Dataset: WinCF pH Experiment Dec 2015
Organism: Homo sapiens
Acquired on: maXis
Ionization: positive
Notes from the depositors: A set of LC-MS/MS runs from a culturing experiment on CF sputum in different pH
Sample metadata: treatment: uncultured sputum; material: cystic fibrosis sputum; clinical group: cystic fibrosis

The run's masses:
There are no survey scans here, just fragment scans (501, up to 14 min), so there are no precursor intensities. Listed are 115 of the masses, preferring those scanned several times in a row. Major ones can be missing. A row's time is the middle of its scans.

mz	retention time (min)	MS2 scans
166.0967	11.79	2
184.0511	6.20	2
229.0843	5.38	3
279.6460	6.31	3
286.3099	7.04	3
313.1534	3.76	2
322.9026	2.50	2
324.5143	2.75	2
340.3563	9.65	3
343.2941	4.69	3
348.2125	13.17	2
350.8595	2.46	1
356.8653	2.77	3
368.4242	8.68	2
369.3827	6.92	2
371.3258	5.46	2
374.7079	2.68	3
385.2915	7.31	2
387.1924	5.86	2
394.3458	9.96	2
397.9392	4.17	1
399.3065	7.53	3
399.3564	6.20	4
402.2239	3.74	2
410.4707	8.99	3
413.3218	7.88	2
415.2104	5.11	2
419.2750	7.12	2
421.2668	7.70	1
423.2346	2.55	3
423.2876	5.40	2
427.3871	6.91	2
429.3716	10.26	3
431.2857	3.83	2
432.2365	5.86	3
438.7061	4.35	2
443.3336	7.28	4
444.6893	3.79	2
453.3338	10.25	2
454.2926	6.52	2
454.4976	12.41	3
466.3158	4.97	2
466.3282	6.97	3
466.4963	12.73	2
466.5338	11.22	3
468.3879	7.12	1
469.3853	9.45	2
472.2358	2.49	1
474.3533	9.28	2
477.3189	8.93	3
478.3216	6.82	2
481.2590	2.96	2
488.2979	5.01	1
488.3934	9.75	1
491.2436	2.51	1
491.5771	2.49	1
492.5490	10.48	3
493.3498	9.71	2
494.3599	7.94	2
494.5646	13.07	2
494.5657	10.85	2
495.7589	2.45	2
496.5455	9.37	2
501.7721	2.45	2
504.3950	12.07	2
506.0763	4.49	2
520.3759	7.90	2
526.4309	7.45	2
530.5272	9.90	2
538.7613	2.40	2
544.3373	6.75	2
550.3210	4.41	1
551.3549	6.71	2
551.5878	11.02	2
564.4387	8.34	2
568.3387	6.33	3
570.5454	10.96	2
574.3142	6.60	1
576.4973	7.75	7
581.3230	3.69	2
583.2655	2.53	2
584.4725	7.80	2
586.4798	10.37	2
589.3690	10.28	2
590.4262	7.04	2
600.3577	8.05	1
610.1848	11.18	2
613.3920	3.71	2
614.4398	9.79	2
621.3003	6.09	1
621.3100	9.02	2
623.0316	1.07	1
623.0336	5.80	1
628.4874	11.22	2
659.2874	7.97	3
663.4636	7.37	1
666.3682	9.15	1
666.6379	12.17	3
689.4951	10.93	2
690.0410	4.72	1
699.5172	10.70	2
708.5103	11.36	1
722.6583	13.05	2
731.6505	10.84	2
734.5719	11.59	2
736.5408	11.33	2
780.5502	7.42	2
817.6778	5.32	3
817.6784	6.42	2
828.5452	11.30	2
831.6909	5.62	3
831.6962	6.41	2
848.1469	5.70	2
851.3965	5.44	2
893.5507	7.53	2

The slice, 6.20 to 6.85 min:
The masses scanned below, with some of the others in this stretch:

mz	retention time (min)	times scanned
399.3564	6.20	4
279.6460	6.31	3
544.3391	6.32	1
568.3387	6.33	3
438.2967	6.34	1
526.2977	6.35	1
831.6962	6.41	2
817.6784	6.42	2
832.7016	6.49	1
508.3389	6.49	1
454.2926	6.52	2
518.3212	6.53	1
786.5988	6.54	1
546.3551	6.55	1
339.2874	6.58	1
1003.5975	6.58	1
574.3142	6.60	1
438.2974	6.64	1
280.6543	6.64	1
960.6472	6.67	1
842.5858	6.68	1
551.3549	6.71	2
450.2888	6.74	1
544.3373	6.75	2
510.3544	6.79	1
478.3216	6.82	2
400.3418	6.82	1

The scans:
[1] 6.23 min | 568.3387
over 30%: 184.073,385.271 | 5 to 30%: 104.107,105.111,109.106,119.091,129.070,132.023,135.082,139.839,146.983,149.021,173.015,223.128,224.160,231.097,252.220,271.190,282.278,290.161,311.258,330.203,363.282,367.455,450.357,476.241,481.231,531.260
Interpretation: A weak lead: LPC 22:6, C30H50NO7P, [M+H]+. Confidence 0.58.
Assigned peaks: 481.231 C25H38O7P+ | 450.357 C27H48NO4+ | 330.203 C13H33NO6P+ | 311.258 C19H35O3+ | 282.278 C18H36NO+ | 271.190 C15H27O4+ | 184.073 C5H15NO4P+ | 146.983 C4H4O4P+ | 129.070 C10H9+ | 104.107 C5H14NO+

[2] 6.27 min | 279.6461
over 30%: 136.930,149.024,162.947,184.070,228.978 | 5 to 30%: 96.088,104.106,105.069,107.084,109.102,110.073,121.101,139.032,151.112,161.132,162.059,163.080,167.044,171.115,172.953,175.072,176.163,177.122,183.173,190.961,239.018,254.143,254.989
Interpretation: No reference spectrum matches. No formula scored well.

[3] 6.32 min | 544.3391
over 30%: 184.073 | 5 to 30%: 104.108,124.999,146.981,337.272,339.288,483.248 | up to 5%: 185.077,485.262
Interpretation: Likely the lipid LPC 20:4 (C28H50NO7P, [M+H]+). Confidence 0.72.
Assigned peaks: 339.288 C21H39O3+ | 337.272 C21H37O3+ | 184.073 C5H15NO4P+ | 124.999 C2H6O4P+

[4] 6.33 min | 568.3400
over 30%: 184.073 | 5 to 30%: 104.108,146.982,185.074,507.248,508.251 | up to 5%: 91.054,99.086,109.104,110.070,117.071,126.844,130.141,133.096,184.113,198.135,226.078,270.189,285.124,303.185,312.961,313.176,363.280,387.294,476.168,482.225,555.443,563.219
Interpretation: Likely the lipid LPC 22:6 (C30H50NO7P, [M+H]+). A better scan would help confirm this. Confidence 0.76.
Assigned peaks: 482.225 C24H37NO7P+ | 313.176 C13H30O6P+ | 184.073 C5H15NO4P+ | 117.071 C9H9+ | 91.054 C7H7+

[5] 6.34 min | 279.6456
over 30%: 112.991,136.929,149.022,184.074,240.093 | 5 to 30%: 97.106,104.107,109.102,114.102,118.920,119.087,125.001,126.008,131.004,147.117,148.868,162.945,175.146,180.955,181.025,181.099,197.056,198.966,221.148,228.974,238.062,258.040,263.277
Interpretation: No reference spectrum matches. No formula scored well.

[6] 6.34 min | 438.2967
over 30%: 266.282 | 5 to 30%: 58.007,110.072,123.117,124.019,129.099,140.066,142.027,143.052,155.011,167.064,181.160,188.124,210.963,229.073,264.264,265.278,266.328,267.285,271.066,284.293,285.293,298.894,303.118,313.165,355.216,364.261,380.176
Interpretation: A weak lead: LPE O-16:1, C21H44NO6P, [M+H]+. Confidence 0.58.
Assigned peaks: 364.261 C18H39NO4P+ | 284.293 C18H38NO+ | 266.282 C18H36N+ | 155.011 C3H8O5P+ | 142.027 C2H9NO4P+ | 123.117 C9H15+

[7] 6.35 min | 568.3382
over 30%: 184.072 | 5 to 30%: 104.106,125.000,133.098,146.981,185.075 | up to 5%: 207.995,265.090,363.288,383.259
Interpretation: Likely the lipid LPC 22:6 (C30H50NO7P, [M+H]+). Confidence 0.81.
Assigned peaks: 184.072 C5H15NO4P+ | 125.000 C2H6O4P+ | 104.106 C5H14NO+

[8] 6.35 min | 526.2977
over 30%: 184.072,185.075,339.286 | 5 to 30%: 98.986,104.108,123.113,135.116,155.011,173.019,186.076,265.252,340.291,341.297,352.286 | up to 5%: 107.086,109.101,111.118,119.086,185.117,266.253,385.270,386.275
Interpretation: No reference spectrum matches. No formula scored well. Low-mass fragments fit 135.116 C10H15+, 104.108 C5H14NO+.

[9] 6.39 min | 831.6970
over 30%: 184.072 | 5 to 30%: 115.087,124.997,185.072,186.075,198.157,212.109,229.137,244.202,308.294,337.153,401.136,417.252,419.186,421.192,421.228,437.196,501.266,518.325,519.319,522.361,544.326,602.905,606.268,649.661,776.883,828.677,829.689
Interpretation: Best ion formula, uncertain: C47H96N2O7P+. A better scan would help confirm this. Confidence 0.71.
Assigned peaks: 649.661 C42H85N2O2+ | 308.294 C20H38NO+ | 184.072 C5H15NO4P+ | 124.997 C4HN2O3+ | 115.087 C5H11N2O+

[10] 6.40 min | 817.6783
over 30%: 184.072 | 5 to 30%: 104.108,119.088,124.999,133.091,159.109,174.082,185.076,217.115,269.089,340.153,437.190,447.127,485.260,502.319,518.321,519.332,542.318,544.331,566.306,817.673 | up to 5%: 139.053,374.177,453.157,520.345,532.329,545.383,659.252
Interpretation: A weak lead: PC O-38:2, C46H90NO7P, [M+NH4]+. A better scan would help confirm this. Confidence 0.69.
Assigned peaks: 817.673 precursor | 184.072 C5H15NO4P+ | 139.053 C11H7+

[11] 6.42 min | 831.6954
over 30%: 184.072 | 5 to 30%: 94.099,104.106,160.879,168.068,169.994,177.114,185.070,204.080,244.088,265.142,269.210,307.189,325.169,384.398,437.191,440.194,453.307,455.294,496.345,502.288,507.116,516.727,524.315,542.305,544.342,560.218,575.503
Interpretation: Best ion formula, uncertain: C47H96N2O7P+. A better scan would help confirm this. Confidence 0.72.
Assigned peaks: 307.189 C18H27O4+ | 269.210 C16H29O3+ | 265.142 C15H21O4+ | 204.080 C15H10N+ | 185.070 C11H9N2O+ | 184.072 C5H15NO4P+ | 104.106 C5H14NO+

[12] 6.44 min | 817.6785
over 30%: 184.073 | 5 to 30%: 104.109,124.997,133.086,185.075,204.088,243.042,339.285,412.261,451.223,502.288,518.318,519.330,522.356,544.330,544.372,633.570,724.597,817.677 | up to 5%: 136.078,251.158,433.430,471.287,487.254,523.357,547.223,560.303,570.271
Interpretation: Best ion formula, uncertain: C46H94N2O7P+. A better scan would help confirm this. Confidence 0.72.
Assigned peaks: 817.677 precursor | 724.597 C43H83NO5P+ | 633.570 C36H78N2O4P+ | 522.356 C26H53NO7P+ | 184.073 C5H15NO4P+ | 124.997 C4HN2O3+

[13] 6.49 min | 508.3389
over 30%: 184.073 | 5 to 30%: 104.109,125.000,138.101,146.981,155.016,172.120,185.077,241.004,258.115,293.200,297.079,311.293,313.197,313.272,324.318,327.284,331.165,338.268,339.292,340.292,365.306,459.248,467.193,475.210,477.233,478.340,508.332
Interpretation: Likely the lipid LPC 17:1 (C25H50NO7P, [M+H]+). Confidence 0.75.
Assigned peaks: 508.332 precursor | 338.268 C20H36NO3+ | 313.272 C19H37O3+ | 311.293 C20H39O2+ | 184.073 C5H15NO4P+ | 125.000 C2H6O4P+

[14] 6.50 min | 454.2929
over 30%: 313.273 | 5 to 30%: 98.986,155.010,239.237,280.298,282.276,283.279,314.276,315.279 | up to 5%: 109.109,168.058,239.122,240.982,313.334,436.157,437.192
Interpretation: Likely the lipid LPE 16:0 (C21H44NO7P, [M+H]+). Confidence 0.79.
Assigned peaks: 313.273 C19H37O3+ | 282.276 C18H36NO+ | 280.298 C19H38N+ | 239.237 C16H31O+ | 155.010 C3H8O5P+

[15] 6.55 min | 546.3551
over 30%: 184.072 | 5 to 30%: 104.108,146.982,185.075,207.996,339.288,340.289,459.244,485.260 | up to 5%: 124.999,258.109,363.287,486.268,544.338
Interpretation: Ion C28H53NO7P+, likely [M+H]+ of C28H52NO7P; structure open. Confidence 0.79. Class: Glycerophospholipids.
Assigned peaks: 363.287 C23H39O3+ | 339.288 C21H39O3+ | 184.072 C5H15NO4P+

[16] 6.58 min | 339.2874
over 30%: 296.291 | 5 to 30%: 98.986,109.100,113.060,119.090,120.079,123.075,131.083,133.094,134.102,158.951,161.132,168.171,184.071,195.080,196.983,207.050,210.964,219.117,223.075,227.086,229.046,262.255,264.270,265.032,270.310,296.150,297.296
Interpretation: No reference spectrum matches. No formula scored well. Low-mass fragments fit 113.060 C6H9O2+, 109.100 C8H13+.

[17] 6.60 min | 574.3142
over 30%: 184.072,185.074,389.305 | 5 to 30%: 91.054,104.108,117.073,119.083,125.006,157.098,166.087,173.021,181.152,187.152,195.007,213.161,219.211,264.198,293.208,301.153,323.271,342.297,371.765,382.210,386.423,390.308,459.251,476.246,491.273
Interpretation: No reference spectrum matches. No formula scored well. Low-mass fragments fit 91.054 C7H7+.

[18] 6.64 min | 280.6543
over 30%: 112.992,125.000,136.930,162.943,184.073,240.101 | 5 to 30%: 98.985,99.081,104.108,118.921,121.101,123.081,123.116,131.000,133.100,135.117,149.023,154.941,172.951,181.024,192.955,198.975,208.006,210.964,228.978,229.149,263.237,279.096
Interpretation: Likely inorganic or metal-containing ion. A better scan would help confirm this. Confidence 0.71.

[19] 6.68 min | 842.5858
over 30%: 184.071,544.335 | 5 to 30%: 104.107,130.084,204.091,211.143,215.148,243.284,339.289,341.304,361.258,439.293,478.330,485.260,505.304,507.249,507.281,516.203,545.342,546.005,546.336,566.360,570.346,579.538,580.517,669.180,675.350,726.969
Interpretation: Best ion formula, uncertain: C46H85NO10P+.

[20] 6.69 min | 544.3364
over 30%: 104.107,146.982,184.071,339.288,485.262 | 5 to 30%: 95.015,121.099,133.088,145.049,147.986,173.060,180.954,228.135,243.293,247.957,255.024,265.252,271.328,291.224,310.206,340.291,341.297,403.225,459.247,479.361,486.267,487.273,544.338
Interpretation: Ion C26H52NNaO7P+, likely [M+Na]+ of C26H52NO7P; structure open. Confidence 0.94. Class: Glycerophospholipids.
Assigned peaks: 544.338 precursor | 485.262 C23H43NaO7P+ | 459.247 C21H41NaO7P+ | 403.225 C20H36O6P+ | 265.252 C18H33O+ | 173.060 C11H9O2+ | 146.982 C2H5NaO4P+ | 145.049 C6H9O4+ | 104.107 C5H14NO+

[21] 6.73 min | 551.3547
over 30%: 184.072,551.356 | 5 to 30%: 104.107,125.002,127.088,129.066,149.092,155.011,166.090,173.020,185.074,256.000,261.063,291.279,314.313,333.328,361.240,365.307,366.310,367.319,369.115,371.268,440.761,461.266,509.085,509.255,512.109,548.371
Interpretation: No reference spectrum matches. No formula scored well. Low-mass fragments fit 104.107 C5H14NO+.

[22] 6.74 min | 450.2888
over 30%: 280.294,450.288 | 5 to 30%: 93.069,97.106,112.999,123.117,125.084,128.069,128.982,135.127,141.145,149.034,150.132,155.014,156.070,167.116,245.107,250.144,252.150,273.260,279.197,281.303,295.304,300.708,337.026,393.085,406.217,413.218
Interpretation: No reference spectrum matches. No formula scored well. Low-mass fragments fit 123.117 C9H15+.

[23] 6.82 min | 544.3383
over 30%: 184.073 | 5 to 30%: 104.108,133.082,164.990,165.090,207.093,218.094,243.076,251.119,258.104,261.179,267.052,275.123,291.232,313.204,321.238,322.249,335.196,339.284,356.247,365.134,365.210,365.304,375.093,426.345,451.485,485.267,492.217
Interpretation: Ion C28H51NO7P+, likely [M+H]+ of C28H50NO7P; structure open. Confidence 0.78. Class: Glycerophospholipids.
Assigned peaks: 485.267 C25H42O7P+ | 365.304 C23H41O3+ | 335.196 C16H32O5P+ | 322.249 C16H37NO3P+ | 291.232 C19H31O2+ | 275.123 C9H24O7P+ | 243.076 C11H16O4P+ | 184.073 C5H15NO4P+ | 165.090 C10H13O2+ | 104.108 C5H14NO+

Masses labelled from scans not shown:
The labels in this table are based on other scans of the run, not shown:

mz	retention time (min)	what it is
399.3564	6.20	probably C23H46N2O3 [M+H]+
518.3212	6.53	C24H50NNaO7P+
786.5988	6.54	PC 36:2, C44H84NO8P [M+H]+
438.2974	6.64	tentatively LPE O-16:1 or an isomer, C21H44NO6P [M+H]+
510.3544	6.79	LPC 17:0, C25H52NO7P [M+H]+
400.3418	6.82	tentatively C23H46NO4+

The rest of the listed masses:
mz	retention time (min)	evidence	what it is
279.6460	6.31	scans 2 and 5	not assigned
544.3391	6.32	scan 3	likely LPC 20:4, C28H50NO7P [M+H]+
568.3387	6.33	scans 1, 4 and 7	likely LPC 22:6, C30H50NO7P [M+H]+
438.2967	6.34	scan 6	tentatively LPE O-16:1, C21H44NO6P [M+H]+
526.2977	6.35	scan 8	not assigned
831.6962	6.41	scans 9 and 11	tentatively C47H96N2O7P+
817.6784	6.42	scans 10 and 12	tentatively PC O-38:2, C46H90NO7P [M+NH4]+
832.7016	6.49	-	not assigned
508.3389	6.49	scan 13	likely LPC 17:1, C25H50NO7P [M+H]+
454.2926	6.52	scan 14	likely LPE 16:0, C21H44NO7P [M+H]+
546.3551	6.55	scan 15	probably C28H52NO7P [M+H]+
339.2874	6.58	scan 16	not assigned
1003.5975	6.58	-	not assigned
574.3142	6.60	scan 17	not assigned
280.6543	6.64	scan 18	probably an inorganic or metal-containing ion
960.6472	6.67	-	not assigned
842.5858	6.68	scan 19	tentatively C46H85NO10P+
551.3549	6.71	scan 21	not assigned
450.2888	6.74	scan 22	not assigned
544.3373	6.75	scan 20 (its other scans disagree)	probably C26H52NO7P [M+Na]+
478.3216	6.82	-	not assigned